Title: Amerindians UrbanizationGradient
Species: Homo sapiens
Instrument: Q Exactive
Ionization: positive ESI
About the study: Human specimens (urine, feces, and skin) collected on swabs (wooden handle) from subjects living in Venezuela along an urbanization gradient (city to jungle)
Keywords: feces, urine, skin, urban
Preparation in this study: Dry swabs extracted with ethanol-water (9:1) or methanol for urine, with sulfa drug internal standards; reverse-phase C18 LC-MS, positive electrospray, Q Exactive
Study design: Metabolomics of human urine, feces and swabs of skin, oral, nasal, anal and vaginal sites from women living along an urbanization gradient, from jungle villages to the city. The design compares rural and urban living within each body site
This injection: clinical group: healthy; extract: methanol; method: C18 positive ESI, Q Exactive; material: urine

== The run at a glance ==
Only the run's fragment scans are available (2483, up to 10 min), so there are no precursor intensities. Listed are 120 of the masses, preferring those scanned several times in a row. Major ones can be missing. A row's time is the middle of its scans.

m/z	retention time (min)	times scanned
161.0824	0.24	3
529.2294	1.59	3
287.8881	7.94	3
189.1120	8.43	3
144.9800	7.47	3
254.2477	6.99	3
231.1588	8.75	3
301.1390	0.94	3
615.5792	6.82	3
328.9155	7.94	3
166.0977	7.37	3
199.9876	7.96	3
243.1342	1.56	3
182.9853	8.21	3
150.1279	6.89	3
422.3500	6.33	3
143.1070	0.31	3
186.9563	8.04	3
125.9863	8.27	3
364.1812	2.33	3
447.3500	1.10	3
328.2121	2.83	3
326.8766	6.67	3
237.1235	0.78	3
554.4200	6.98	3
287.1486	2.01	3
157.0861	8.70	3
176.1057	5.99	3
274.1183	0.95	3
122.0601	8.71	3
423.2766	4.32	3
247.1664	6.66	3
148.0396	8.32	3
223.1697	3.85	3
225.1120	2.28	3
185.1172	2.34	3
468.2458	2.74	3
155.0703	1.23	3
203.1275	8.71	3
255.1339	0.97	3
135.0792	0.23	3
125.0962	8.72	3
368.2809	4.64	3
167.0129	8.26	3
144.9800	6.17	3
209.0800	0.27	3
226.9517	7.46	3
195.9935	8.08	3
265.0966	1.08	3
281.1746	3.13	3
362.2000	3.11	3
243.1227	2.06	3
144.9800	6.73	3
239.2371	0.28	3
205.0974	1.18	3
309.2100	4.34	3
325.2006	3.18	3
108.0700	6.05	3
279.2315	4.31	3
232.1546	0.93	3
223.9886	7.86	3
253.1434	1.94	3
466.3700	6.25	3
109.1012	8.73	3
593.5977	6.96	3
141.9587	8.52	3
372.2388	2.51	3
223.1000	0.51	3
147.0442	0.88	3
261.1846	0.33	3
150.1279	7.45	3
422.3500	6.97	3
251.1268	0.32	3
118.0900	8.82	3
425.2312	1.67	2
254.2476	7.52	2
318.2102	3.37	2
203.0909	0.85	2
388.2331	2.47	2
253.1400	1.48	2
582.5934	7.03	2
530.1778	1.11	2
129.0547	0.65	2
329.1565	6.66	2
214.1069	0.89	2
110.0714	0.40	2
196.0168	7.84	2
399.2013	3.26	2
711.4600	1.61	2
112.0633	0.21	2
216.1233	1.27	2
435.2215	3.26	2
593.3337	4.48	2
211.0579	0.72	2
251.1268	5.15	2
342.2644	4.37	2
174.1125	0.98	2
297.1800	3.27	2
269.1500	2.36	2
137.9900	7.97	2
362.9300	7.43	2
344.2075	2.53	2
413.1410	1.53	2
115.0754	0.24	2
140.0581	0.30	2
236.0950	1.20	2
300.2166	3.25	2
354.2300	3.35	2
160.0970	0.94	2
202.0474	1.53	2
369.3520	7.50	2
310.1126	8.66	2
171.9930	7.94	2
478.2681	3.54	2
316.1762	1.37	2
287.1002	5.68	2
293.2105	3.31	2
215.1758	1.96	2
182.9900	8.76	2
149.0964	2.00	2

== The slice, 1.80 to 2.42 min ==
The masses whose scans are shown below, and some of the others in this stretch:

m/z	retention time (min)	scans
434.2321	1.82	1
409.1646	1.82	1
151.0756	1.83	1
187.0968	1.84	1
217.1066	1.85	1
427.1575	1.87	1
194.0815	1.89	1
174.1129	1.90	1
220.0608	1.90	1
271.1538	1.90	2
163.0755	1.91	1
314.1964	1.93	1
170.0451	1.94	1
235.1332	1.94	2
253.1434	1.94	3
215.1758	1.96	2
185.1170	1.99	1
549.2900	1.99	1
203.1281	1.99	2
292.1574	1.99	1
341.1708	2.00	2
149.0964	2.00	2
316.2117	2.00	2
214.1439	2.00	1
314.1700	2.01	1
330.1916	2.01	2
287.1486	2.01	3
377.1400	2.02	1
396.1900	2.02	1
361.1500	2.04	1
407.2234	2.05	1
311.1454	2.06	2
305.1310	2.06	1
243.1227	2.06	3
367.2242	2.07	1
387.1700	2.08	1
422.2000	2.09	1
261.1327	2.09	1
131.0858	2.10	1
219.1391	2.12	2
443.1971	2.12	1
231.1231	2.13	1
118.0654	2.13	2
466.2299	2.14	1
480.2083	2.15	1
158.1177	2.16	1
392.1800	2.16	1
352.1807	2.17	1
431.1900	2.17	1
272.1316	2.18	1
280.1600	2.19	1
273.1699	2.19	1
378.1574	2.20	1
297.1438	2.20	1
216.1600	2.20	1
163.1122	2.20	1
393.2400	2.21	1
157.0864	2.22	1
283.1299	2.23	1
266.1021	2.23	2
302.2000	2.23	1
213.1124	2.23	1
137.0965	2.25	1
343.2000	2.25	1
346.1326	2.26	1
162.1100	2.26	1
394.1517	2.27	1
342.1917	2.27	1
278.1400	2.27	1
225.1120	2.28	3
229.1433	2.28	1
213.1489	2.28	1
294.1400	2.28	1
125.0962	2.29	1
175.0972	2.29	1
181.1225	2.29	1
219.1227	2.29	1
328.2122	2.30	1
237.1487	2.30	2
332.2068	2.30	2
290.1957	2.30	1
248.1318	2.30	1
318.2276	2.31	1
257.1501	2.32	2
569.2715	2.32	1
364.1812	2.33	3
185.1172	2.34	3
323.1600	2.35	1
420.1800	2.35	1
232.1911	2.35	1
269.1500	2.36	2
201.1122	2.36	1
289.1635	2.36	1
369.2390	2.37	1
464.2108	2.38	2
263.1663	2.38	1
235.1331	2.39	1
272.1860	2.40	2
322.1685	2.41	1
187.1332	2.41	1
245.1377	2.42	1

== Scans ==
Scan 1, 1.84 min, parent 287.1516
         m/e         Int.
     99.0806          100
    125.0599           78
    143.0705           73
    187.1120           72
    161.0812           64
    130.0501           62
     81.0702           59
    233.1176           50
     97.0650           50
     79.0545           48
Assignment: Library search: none. No confident formula. By mass alone: 81.0702 C6H9+, 79.0545 C6H7+.

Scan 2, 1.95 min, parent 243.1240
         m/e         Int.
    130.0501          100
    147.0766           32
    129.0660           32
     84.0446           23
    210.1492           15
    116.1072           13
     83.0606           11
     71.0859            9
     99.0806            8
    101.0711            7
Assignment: Ion formula probably C12H19O5+. This scan alone may not settle the call. Much of the strong signal is not assigned to this ion.

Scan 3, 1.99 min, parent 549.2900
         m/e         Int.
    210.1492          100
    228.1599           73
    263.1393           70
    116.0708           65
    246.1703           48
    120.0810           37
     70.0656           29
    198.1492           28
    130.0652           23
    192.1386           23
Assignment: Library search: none. No confident formula. By mass alone: 130.0652 C9H8N+, 120.0810 C8H10N+, 116.0708 C5H10NO2+, 70.0656 C4H8N+.

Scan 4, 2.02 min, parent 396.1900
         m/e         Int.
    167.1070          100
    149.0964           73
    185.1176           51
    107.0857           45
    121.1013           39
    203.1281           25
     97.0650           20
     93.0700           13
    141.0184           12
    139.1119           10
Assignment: C16H30NO10+; most likely C16H26O10 as [M+NH4]+. No structure assigned. Estimated probability 0.99.
Fragment ions:
  93.0700 C7H9+
  97.0650 C6H9O+
  107.0857 C8H11+
  139.1119 C9H15O+
  141.0184 C6H5O4+
  149.0964 C10H13O+
  167.1070 C10H15O2+
  185.1176 C10H17O3+
  203.1281 C10H19O4+

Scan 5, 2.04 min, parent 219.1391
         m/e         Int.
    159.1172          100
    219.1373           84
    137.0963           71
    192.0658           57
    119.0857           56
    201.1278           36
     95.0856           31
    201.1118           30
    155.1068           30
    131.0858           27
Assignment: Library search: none. No confident formula. Mass differences fit H2O to 201.1278, C2H4O2 to 159.1172. By mass alone: 159.1172 C12H15+, 131.0858 C10H11+, 119.0857 C9H11+, 95.0856 C7H11+.

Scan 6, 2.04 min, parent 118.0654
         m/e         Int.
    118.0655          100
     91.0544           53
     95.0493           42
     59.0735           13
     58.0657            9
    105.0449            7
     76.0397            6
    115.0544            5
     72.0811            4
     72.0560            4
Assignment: The ion is C8H8N+. May be an in-source fragment.

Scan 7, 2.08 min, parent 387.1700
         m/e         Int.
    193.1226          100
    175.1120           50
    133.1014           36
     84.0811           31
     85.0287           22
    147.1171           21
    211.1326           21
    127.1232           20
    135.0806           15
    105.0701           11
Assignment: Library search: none. Tentative formulas, best first: C24H23N2O3+, score 0.37. By mass alone: 147.1171 C11H15+, 127.1232 C7H15N2+, 105.0701 C8H9+, 85.0287 C4H5O2+, 84.0811 C5H10N+.

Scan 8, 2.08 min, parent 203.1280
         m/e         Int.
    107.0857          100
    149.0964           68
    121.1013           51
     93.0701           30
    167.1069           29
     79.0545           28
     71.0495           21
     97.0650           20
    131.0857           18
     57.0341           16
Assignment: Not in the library, but it fragments like 10-Hydroxydecanoic acid (O=C(O)CCCCCCCCCO) offset by +13.9793 = +O -H2. (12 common, 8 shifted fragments) That gives C10H18O4 ([M+H]+). The link is tentative.
Fragment ions:
  57.0341 C3H5O+
  71.0495 C4H7O+
  79.0545 C6H7+
  93.0701 C7H9+
  97.0650 C6H9O+
  107.0857 C8H11+
  149.0964 C10H13O+ (loss of 3 H2O)
  167.1069 C10H15O2+ (loss of 2 H2O)

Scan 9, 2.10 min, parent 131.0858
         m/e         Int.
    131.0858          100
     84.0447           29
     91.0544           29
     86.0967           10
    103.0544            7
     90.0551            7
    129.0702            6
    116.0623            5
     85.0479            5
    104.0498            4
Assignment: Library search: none. No confident formula. Mass differences fit C2H4 to 103.0544. By mass alone: 129.0702 C10H9+, 103.0544 C8H7+, 91.0544 C7H7+.

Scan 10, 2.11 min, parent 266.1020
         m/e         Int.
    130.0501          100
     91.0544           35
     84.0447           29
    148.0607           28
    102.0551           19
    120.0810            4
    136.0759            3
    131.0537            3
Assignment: Neutral formula C13H15NO5 ([M+H]+); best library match N-Phenylacetylglutamic acid, SMILES O=C(O)CCC(NC(=O)Cc1ccccc1)C(=O)O. Isomers are not excluded. Class: Carboxylic acids and derivatives.
Fragment ions:
  84.0447 C4H6NO+
  91.0544 C7H7+ benzyl/tropylium
  102.0551 C4H8NO2+
  130.0501 C5H8NO3+
  148.0607 C5H10NO4+ (*NC(CCC(=O)O)C(=O)O)

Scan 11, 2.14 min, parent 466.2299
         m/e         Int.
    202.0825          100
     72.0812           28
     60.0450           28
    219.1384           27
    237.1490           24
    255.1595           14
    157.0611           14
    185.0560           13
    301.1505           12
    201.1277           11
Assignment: C21H32N5O7+; most likely C21H31N5O7 as [M+H]+. No structure assigned. Estimated probability 0.99. Class: Polypeptides.
Possible structures for C21H31N5O7 [M+H]+ (probability):
  18% CC(C)C(NC(=O)C(CC(N)=O)NC(=O)C(N)CO)C(=O)NC(Cc1ccccc1)C(=O)O (in silico)
  82% something else
Fragment ions:
  60.0450 C2H6NO+
  72.0812 C4H10N+
  157.0611 C6H9N2O3+
  185.0560 C7H9N2O4+
  201.1277 C14H17O+
  202.0825 C7H12N3O4+
  219.1384 C14H19O2+
  237.1490 C14H21O3+
  301.1505 C12H21N4O5+

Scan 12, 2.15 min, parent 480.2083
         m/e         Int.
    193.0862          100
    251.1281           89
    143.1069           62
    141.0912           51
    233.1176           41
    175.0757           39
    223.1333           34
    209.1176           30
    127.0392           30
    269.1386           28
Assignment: Ion formula probably C20H34NO12+. Estimated probability 0.83.
Fragment ions:
  127.0392 C6H7O3+
  141.0912 C8H13O2+
  143.1069 C8H15O2+
  175.0757 C11H11O2+
  193.0862 C11H13O3+
  209.1176 C12H17O3+
  223.1333 C13H19O3+
  233.1176 C14H17O3+
  251.1281 C14H19O4+
  269.1386 C14H21O5+

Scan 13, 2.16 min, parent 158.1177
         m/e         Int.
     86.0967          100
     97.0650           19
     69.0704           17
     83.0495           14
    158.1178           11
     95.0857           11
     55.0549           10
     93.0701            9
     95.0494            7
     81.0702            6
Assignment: The ion is C8H16NO2+. Estimated probability 0.99.
Possible structures for C8H15NO2 [M+H]+ (probability):
  10% 4-amino-5-methylheptane-2,3-dione, CCC(C)C(N)C(=O)C(C)=O
  90% something else
Fragment ions:
  55.0549 C4H7+
  69.0704 C5H9+ (loss of C3H7NO2)
  81.0702 C6H9+ (loss of C2H7NO2)
  83.0495 C5H7O+ (loss of C3H9NO)
  86.0967 C5H12N+ (loss of C3H4O2)
  93.0701 C7H9+
  95.0494 C6H7O+
  95.0857 C7H11+ (loss of CH5NO2)
  97.0650 C6H9O+ (loss of C2H7NO)
  158.1178 C8H16NO2+ (precursor)

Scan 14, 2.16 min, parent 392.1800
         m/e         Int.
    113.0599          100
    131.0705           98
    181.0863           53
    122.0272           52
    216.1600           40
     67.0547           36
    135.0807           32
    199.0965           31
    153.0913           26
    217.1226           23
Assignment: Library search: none. No confident formula. By mass alone: 67.0547 C5H7+.

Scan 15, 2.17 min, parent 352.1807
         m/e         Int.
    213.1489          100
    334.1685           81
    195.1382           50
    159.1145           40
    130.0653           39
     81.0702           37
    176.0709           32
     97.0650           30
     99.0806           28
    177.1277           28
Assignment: C15H30NO6S+; most likely C15H29NO6S as [M+H]+. No structure assigned. Estimated probability 0.92.
Fragment ions:
  81.0702 C6H9+
  97.0650 C6H9O+
  99.0806 C6H11O+
  130.0653 C9H8N+
  176.0709 C10H10NO2+
  177.1277 C12H17O+
  195.1382 C12H19O2+
  213.1489 C12H21O3+
  334.1685 C15H28NO5S+ (loss of H2O)

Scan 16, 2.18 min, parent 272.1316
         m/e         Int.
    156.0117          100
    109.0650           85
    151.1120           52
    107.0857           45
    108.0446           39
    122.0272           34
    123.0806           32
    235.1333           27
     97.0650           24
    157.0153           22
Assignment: Ion formula probably C13H22NO3S+. Estimated probability 0.61.
Possible structures for C13H21NO3S [M+H]+ (probability):
  20% C=CCNS(=O)(=O)CC12CCC(CC1=O)C2(C)C
  7% C=C(C)C1CC(=O)C(C)C(SCC(N)C(=O)O)C1
  73% something else
Fragment ions:
  97.0650 C6H9O+
  107.0857 C8H11+
  108.0446 C6H6NO+
  109.0650 C7H9O+
  122.0272 C3H8NO2S+
  123.0806 C8H11O+
  151.1120 C10H15O+
  156.0117 C6H6NO2S+

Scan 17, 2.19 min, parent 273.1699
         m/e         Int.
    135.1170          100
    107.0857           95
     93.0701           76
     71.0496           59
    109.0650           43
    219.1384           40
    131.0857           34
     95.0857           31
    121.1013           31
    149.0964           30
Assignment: Ion formula probably C14H25O5+. Estimated probability 0.69.
Fragment ions:
  71.0496 C4H7O+
  93.0701 C7H9+
  95.0857 C7H11+
  107.0857 C8H11+
  109.0650 C7H9O+
  131.0857 C10H11+
  135.1170 C10H15+
  149.0964 C10H13O+
  219.1384 C14H19O2+ (loss of 3 H2O)

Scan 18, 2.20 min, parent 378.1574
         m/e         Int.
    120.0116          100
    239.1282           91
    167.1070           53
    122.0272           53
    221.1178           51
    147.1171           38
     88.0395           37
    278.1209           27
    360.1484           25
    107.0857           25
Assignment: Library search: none. Tentative formulas, best first: C16H28NO7S+, score 0.71. Top candidate: [M+H]+ of C16H27NO7S. Under C16H28NO7S+: assigned ions: 360.1484 C16H26NO6S+, 278.1209 C15H20NO2S+, 239.1282 C13H19O4+, 221.1178 C13H17O3+, 167.1070 C10H15O2+, 147.1171 C11H15+, 122.0272 C3H8NO2S+, 120.0116 C3H6NO2S+, 107.0857 C8H11+, 88.0395 C3H6NO2+. Mass differences fit H2O to 360.1484.

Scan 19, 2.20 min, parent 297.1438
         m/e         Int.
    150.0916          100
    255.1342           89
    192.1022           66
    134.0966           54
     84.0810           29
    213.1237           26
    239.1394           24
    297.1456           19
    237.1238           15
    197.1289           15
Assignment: C14H21N2O5+; most likely C14H20N2O5 as [M+H]+. No structure assigned. Estimated probability 0.90. Class: Carboxylic acids and derivatives.
Fragment ions:
  84.0810 C5H10N+
  134.0966 C9H12N+
  150.0916 C9H12NO+
  192.1022 C11H14NO2+
  197.1289 C10H17N2O2+
  213.1237 C10H17N2O3+ (loss of C4H4O2)
  237.1238 C12H17N2O3+ (loss of C2H4O2)
  239.1394 C12H19N2O3+ (loss of C2H2O2)
  255.1342 C12H19N2O4+ (loss of C2H2O)
  297.1456 C14H21N2O5+ (precursor)

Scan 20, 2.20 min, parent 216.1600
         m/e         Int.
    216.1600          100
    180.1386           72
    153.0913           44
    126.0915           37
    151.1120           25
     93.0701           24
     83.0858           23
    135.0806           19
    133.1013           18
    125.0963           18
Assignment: Ion formula probably C11H22NO3+. Estimated probability 0.89.
Fragment ions:
  83.0858 C6H11+
  93.0701 C7H9+
  125.0963 C8H13O+ (loss of C3H9NO2)
  126.0915 C7H12NO+ (loss of C4H10O2)
  135.0806 C9H11O+
  151.1120 C10H15O+
  153.0913 C9H13O2+
  180.1386 C11H18NO+ (loss of 2 H2O)
  216.1600 C11H22NO3+ (precursor)

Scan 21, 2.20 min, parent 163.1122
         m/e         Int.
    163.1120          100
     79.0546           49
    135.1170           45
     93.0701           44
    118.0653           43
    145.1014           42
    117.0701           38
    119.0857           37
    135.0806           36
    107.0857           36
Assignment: The ion is C11H15O+. May be an in-source fragment. Estimated probability 1.00.
Fragment ions:
  79.0546 C6H7+ (loss of C5H8O)
  93.0701 C7H9+ (loss of C4H6O)
  107.0857 C8H11+ (loss of C3H4O)
  117.0701 C9H9+ (loss of C2H6O)
  119.0857 C9H11+ (loss of C2H4O)
  135.0806 C9H11O+ (loss of C2H4)
  135.1170 C10H15+ (loss of CO)
  145.1014 C11H13+ (loss of H2O)
  163.1120 C11H15O+ (precursor)

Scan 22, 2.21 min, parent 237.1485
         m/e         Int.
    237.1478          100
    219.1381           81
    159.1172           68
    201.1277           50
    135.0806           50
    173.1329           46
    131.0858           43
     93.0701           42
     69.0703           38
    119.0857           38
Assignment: The ion is C14H21O3+. Estimated probability 1.00.
Fragment ions:
  69.0703 C5H9+
  93.0701 C7H9+
  119.0857 C9H11+
  131.0858 C10H11+
  135.0806 C9H11O+
  159.1172 C12H15+ (loss of C2H6O3)
  173.1329 C13H17+ (loss of CH2O2 + H2O)
  201.1277 C14H17O+ (loss of 2 H2O)
  219.1381 C14H19O2+ (loss of H2O)
  237.1478 C14H21O3+ (precursor)

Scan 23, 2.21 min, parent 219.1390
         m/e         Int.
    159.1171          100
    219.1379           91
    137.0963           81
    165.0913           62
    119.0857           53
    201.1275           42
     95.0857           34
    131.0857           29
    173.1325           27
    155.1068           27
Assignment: The ion is C14H19O2+. Estimated probability 0.92.
Fragment ions:
  95.0857 C7H11+
  119.0857 C9H11+
  131.0857 C10H11+ (loss of C4H8O2)
  137.0963 C9H13O+ (loss of C5H6O)
  155.1068 C9H15O2+ (loss of C5H4)
  159.1171 C12H15+ (loss of C2H4O2)
  165.0913 C10H13O2+ (loss of C4H6)
  173.1325 C13H17+ (loss of CH2O2)
  201.1275 C14H17O+ (loss of H2O)
  219.1379 C14H19O2+ (precursor)

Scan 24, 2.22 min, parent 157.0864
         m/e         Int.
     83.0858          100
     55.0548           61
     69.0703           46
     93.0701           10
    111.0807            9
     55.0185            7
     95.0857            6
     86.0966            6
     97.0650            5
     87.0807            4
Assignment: The ion is C8H13O3+. Estimated probability 1.00.
Fragment ions:
  55.0185 C3H3O+
  55.0548 C4H7+
  69.0703 C5H9+ (loss of C3H4O3)
  83.0858 C6H11+ (loss of C2H2O3)
  87.0807 C5H11O+ (loss of C3H2O2)
  93.0701 C7H9+ (loss of CH2O2 + H2O)
  95.0857 C7H11+ (loss of CH2O3)
  97.0650 C6H9O+ (loss of C2H4O2)
  111.0807 C7H11O+ (loss of CH2O2)

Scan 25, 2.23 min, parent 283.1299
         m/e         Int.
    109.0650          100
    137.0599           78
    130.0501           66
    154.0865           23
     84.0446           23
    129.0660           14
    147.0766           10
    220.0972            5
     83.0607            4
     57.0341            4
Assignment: Elutes with scan 10, and together they fit one molecule, C13H15NO5, as [M+H]+ there and [M+NH4]+ here. That would make the ion C13H19N2O5+.
Fragment ions:
  57.0341 C3H5O+
  83.0607 C4H7N2+
  84.0446 C4H6NO+
  109.0650 C7H9O+
  129.0660 C5H9N2O2+
  130.0501 C5H8NO3+
  137.0599 C8H9O2+
  147.0766 C5H11N2O3+
  154.0865 C8H12NO2+

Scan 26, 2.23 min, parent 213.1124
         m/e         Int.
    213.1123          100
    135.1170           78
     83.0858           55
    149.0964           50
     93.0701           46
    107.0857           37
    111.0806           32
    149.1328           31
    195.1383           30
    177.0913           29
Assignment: The ion is C11H17O4+. Estimated probability 1.00.
Fragment ions:
  83.0858 C6H11+
  93.0701 C7H9+
  107.0857 C8H11+
  111.0806 C7H11O+
  135.1170 C10H15+ (loss of CH2O4)
  149.0964 C10H13O+ (loss of CH2O2 + H2O)
  177.0913 C11H13O2+ (loss of 2 H2O)
  213.1123 C11H17O4+ (precursor)

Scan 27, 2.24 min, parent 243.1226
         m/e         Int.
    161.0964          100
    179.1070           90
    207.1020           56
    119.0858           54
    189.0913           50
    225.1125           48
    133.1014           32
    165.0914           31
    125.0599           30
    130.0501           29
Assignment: C12H19O5+; most likely C12H18O5 as [M+H]+. No structure assigned. Estimated probability 0.84.
Fragment ions:
  119.0858 C9H11+
  125.0599 C7H9O2+
  161.0964 C11H13O+
  165.0914 C10H13O2+ (loss of C2H6O3)
  179.1070 C11H15O2+ (loss of CH2O2 + H2O)
  189.0913 C12H13O2+ (loss of 3 H2O)
  207.1020 C12H15O3+ (loss of 2 H2O)
  225.1125 C12H17O4+ (loss of H2O)

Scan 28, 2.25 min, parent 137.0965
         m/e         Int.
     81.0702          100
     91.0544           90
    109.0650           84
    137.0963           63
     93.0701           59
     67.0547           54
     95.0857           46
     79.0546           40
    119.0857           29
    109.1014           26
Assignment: The ion is C9H13O+. May be an in-source fragment. Estimated probability 1.00.
Fragment ions:
  67.0547 C5H7+ (loss of C4H6O)
  79.0546 C6H7+ (loss of C3H6O)
  81.0702 C6H9+ (loss of C3H4O)
  91.0544 C7H7+ (loss of C2H6O)
  93.0701 C7H9+ (loss of C2H4O)
  95.0857 C7H11+ (loss of C2H2O)
  109.0650 C7H9O+ (loss of C2H4)
  109.1014 C8H13+ (loss of CO)
  119.0857 C9H11+ (loss of H2O)
  137.0963 C9H13O+ (precursor)

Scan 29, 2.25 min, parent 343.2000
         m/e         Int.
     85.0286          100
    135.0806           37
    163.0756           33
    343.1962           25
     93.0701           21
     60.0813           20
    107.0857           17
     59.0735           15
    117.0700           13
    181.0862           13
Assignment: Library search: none. Tentative formulas, best first: C20H27N2O3+, score 0.08. By mass alone: 117.0700 C9H9+, 107.0857 C8H11+, 93.0701 C7H9+, 85.0286 C4H5O2+, 60.0813 C3H10N+.

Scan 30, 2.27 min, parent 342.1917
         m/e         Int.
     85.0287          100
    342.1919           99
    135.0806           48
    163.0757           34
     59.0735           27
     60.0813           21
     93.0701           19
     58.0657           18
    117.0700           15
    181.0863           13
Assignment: acylcarnitine; CAR 10:3;O2; C17H27NO6; [M+H]+. Only the carbons, unsaturation and extra oxygens of the chain are known.
Fragment ions:
  58.0657 C3H8N+
  60.0813 C3H10N+
  85.0287 C4H5O2+
  93.0701 C7H9+
  117.0700 C9H9+
  135.0806 C9H11O+
  163.0757 C10H11O2+
  181.0863 C10H13O3+
  342.1919 C17H28NO6+ (precursor)

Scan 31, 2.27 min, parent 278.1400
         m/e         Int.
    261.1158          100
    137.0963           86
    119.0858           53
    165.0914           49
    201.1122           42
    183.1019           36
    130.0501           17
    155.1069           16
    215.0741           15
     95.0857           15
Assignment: C12H24NO4S+; most likely C12H20O4S as [M+NH4]+. No structure assigned. Estimated probability 0.96.
Fragment ions:
  95.0857 C7H11+
  119.0858 C9H11+
  137.0963 C9H13O+
  155.1069 C9H15O2+
  165.0914 C10H13O2+
  183.1019 C10H15O3+
  201.1122 C10H17O4+ (loss of C2H7NS)
  215.0741 C10H15O3S+
  261.1158 C12H21O4S+ (loss of NH3)

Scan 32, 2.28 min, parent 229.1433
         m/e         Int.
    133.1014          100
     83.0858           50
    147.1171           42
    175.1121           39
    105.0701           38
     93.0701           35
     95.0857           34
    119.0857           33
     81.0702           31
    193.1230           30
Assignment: The ion is C12H21O4+. Estimated probability 1.00.
Fragment ions:
  81.0702 C6H9+
  83.0858 C6H11+
  93.0701 C7H9+
  95.0857 C7H11+
  105.0701 C8H9+
  119.0857 C9H11+
  147.1171 C11H15+
  175.1121 C12H15O+ (loss of 3 H2O)
  193.1230 C12H17O2+ (loss of 2 H2O)

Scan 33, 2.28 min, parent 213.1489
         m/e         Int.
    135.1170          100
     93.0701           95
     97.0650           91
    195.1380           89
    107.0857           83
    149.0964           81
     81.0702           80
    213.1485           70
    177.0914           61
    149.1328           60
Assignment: The ion is C12H21O3+. Estimated probability 0.99.
Fragment ions:
  81.0702 C6H9+
  93.0701 C7H9+
  97.0650 C6H9O+
  107.0857 C8H11+
  135.1170 C10H15+ (loss of C2H6O3)
  149.0964 C10H13O+
  149.1328 C11H17+ (loss of CH2O2 + H2O)
  195.1380 C12H19O2+ (loss of H2O)
  213.1485 C12H21O3+ (precursor)

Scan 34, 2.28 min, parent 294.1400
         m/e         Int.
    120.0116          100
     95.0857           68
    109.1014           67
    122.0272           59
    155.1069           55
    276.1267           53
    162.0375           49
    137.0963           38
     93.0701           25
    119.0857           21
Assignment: C12H24NO5S+; most likely C12H23NO5S as [M+H]+. No structure assigned. Estimated probability 0.71.
Fragment ions:
  93.0701 C7H9+
  95.0857 C7H11+
  109.1014 C8H13+
  119.0857 C9H11+
  120.0116 C3H6NO2S+
  122.0272 C3H8NO2S+
  137.0963 C9H13O+
  155.1069 C9H15O2+
  162.0375 C9H8NS+
  276.1267 C12H22NO4S+ (loss of H2O)

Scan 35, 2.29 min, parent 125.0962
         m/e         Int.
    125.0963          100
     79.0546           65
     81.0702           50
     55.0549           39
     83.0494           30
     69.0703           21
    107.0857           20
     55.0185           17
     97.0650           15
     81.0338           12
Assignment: The ion is C8H13O+. Estimated probability 0.99.
Fragment ions:
  55.0185 C3H3O+ (loss of C5H10)
  55.0549 C4H7+ (loss of C4H6O)
  69.0703 C5H9+ (loss of C3H4O)
  79.0546 C6H7+ (loss of C2H6O)
  81.0338 C5H5O+ (loss of C3H8)
  81.0702 C6H9+ (loss of C2H4O)
  83.0494 C5H7O+ (loss of C3H6)
  97.0650 C6H9O+ (loss of C2H4)
  107.0857 C8H11+ (loss of H2O)
  125.0963 C8H13O+ (precursor)

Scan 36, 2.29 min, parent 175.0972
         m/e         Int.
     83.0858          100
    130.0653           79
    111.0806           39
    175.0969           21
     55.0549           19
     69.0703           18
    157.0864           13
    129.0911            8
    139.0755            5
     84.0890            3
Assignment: The ion is C8H15O4+. Estimated probability 1.00. Class: Fatty Acyls. May be an in-source fragment.
Fragment ions:
  55.0549 C4H7+
  69.0703 C5H9+
  83.0858 C6H11+ (loss of C2H4O4)
  111.0806 C7H11O+ (loss of CH2O2 + H2O)
  129.0911 C7H13O2+ (loss of CH2O2)
  139.0755 C8H11O2+ (loss of 2 H2O)
  157.0864 C8H13O3+ (loss of H2O)
  175.0969 C8H15O4+ (precursor)

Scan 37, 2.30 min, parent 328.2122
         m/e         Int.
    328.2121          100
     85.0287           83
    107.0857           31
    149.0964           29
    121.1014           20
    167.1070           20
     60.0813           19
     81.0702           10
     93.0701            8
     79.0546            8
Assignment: Lipid: CAR 10:2;O (C17H29NO5, [M+H]+). The places of the oxygens and of any double bond are not determined.
Fragment ions:
  60.0813 C3H10N+
  79.0546 C6H7+
  81.0702 C6H9+
  85.0287 C4H5O2+
  93.0701 C7H9+
  107.0857 C8H11+
  149.0964 C10H13O+
  167.1070 C10H15O2+
  328.2121 C17H30NO5+ (precursor)

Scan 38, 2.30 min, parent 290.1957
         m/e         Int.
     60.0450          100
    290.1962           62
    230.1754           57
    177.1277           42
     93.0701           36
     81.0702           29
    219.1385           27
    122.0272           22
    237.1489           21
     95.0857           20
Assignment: The ion is C14H28NO5+. Estimated probability 0.96.
Fragment ions:
  60.0450 C2H6NO+
  81.0702 C6H9+
  93.0701 C7H9+
  95.0857 C7H11+
  177.1277 C12H17O+
  219.1385 C14H19O2+
  230.1754 C12H24NO3+ (loss of C2H4O2)
  237.1489 C14H21O3+ (loss of 2 H2O + NH3)
  290.1962 C14H28NO5+ (precursor)

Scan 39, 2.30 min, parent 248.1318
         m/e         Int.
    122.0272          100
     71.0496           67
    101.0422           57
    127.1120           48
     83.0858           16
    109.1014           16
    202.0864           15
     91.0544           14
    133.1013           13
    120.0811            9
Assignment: C11H22NO3S+; most likely C11H21NO3S as [M+H]+. No structure assigned. Estimated probability 0.90. Class: Carboxylic acids and derivatives.
Fragment ions:
  71.0496 C4H7O+
  83.0858 C6H11+
  91.0544 C7H7+
  101.0422 C5H9S+
  109.1014 C8H13+
  120.0811 C8H10N+
  122.0272 C3H8NO2S+
  127.1120 C8H15O+

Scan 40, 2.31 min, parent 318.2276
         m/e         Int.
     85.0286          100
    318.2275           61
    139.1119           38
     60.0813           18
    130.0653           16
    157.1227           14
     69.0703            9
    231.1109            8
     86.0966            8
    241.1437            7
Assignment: acylcarnitine; CAR 9:0;O; C16H31NO5; [M+H]+. Only the carbons, unsaturation and extra oxygens of the chain are known.
Fragment ions:
  60.0813 C3H10N+
  69.0703 C5H9+
  85.0286 C4H5O2+
  86.0966 C5H12N+
  130.0653 C9H8N+
  139.1119 C9H15O+
  157.1227 C9H17O2+
  241.1437 C13H21O4+
  318.2275 C16H32NO5+ (precursor)

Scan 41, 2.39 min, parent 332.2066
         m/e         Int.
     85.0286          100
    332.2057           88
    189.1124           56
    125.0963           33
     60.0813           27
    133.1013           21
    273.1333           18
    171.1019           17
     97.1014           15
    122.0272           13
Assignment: Fragments are those of a acylcarnitine. Mass fits CAR 9:1;O2, C16H29NO6, as [M+H]+. The places of the oxygens and of any double bond are not determined.
Fragment ions:
  60.0813 C3H10N+
  85.0286 C4H5O2+
  97.1014 C7H13+
  125.0963 C8H13O+
  171.1019 C9H15O3+
  189.1124 C9H17O4+
  273.1333 C13H21O6+ (loss of C3H9N)
  332.2057 C16H30NO6+ (precursor)

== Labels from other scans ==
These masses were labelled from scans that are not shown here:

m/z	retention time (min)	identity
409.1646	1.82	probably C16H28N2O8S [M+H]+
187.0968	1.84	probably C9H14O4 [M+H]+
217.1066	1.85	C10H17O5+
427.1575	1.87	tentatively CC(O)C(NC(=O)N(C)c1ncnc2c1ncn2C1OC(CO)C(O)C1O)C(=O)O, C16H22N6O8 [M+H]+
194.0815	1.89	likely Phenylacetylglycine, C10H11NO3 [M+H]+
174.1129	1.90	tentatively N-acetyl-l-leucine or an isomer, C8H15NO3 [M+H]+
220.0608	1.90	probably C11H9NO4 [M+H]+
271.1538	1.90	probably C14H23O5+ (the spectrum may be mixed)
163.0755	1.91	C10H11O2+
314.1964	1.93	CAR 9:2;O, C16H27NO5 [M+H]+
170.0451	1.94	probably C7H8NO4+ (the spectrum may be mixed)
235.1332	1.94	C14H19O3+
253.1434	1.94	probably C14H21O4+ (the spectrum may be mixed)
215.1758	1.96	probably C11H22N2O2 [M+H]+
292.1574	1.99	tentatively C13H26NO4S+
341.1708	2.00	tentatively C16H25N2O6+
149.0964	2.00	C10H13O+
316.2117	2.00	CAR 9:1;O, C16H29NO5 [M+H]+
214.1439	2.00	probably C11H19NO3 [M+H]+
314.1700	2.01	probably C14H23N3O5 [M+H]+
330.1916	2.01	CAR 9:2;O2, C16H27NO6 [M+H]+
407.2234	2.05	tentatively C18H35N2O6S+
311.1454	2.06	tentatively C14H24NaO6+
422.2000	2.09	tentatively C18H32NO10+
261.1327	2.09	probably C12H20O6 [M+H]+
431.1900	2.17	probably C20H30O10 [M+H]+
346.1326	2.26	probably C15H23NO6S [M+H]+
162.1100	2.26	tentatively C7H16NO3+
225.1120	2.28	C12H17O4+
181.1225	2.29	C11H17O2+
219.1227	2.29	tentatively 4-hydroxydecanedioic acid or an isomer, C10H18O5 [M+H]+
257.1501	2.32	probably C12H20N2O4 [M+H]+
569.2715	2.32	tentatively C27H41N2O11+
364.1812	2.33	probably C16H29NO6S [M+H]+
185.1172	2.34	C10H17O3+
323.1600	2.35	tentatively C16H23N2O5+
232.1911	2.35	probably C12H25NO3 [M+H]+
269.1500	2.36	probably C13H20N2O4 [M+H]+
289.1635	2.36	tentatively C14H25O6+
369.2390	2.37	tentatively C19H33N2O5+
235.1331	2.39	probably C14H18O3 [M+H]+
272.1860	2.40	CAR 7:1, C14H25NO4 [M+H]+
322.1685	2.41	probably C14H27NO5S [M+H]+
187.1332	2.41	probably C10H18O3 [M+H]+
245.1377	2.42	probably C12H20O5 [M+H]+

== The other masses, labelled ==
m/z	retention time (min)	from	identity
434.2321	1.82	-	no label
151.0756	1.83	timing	probably [M+H-2H2O]+ of the molecule that gives 187.0968 (C9H14O4)
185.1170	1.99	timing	probably [M+H-H2O]+ of the molecule that gives 203.1281 (C10H18O4)
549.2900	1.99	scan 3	no label
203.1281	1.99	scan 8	probably C10H18O4 [M+H]+
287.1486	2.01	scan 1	no label
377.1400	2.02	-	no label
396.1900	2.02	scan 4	probably C16H26O10 [M+NH4]+
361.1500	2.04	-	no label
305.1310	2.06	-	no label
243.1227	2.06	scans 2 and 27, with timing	probably [M+H-H2O]+ of the molecule that gives 261.1327 (C12H20O6)
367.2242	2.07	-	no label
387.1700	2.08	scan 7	no label
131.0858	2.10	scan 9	no label
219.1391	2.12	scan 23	C14H19O2+
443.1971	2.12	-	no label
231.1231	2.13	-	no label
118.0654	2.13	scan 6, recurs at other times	probably C8H8N+ (perhaps background, or a peak's tail)
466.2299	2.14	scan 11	probably C21H31N5O7 [M+H]+
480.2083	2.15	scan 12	tentatively C20H34NO12+
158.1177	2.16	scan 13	C8H16NO2+
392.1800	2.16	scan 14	no label
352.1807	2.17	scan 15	probably C15H29NO6S [M+H]+
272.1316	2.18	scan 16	tentatively C13H22NO3S+
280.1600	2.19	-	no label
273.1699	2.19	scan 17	tentatively C14H25O5+
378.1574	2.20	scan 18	no label
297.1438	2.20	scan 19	probably C14H20N2O5 [M+H]+
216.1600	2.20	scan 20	tentatively C11H22NO3+
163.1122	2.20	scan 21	C11H15O+
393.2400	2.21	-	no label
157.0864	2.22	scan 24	C8H13O3+
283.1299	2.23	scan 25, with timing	probably [M+NH4]+ of the molecule that gives 266.1021 (putatively N-Phenylacetylglutamic acid)
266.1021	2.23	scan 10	putatively N-Phenylacetylglutamic acid, C13H15NO5 [M+H]+
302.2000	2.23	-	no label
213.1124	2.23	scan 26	C11H17O4+
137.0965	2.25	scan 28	C9H13O+
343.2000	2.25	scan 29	no label
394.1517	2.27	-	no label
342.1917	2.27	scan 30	CAR 10:3;O2, C17H27NO6 [M+H]+
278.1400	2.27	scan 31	probably C12H20O4S [M+NH4]+
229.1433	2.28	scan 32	C12H21O4+
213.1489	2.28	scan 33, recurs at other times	C12H21O3+ (perhaps background, or a peak's tail)
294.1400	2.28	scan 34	probably C12H23NO5S [M+H]+
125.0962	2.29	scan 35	C8H13O+
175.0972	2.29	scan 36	C8H15O4+
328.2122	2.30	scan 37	CAR 10:2;O, C17H29NO5 [M+H]+
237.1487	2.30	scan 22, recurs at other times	C14H21O3+ (perhaps background, or a peak's tail)
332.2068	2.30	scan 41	CAR 9:1;O2, C16H29NO6 [M+H]+
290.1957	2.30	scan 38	C14H28NO5+
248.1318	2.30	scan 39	probably C11H21NO3S [M+H]+
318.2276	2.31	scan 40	CAR 9:0;O, C16H31NO5 [M+H]+
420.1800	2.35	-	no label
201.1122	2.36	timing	probably [M+H-H2O]+ of the molecule that gives 219.1227 (tentatively 4-hydroxydecanedioic acid or an isomer)
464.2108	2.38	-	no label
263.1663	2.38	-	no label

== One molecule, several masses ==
- At 1.84 min, 2 masses probably come from one molecule, C9H14O4: 187.0968 [M+H]+ and 151.0756 [M+H-2H2O]+.
- At 1.99 min, 2 masses probably come from one molecule, C10H18O4: 203.1281 [M+H]+ and 185.1170 [M+H-H2O]+.
- At 2.09 min, 2 masses probably come from one molecule, C12H20O6: 261.1327 [M+H]+ and 243.1227 [M+H-H2O]+.
- At 2.23 min, 2 masses probably come from one molecule, putatively N-Phenylacetylglutamic acid (C13H15NO5): 266.1021 [M+H]+ and 283.1299 [M+NH4]+.
- At 2.29 min, 2 masses probably come from one molecule, tentatively 4-hydroxydecanedioic acid or an isomer (C10H18O5): 219.1227 [M+H]+ and 201.1122 [M+H-H2O]+.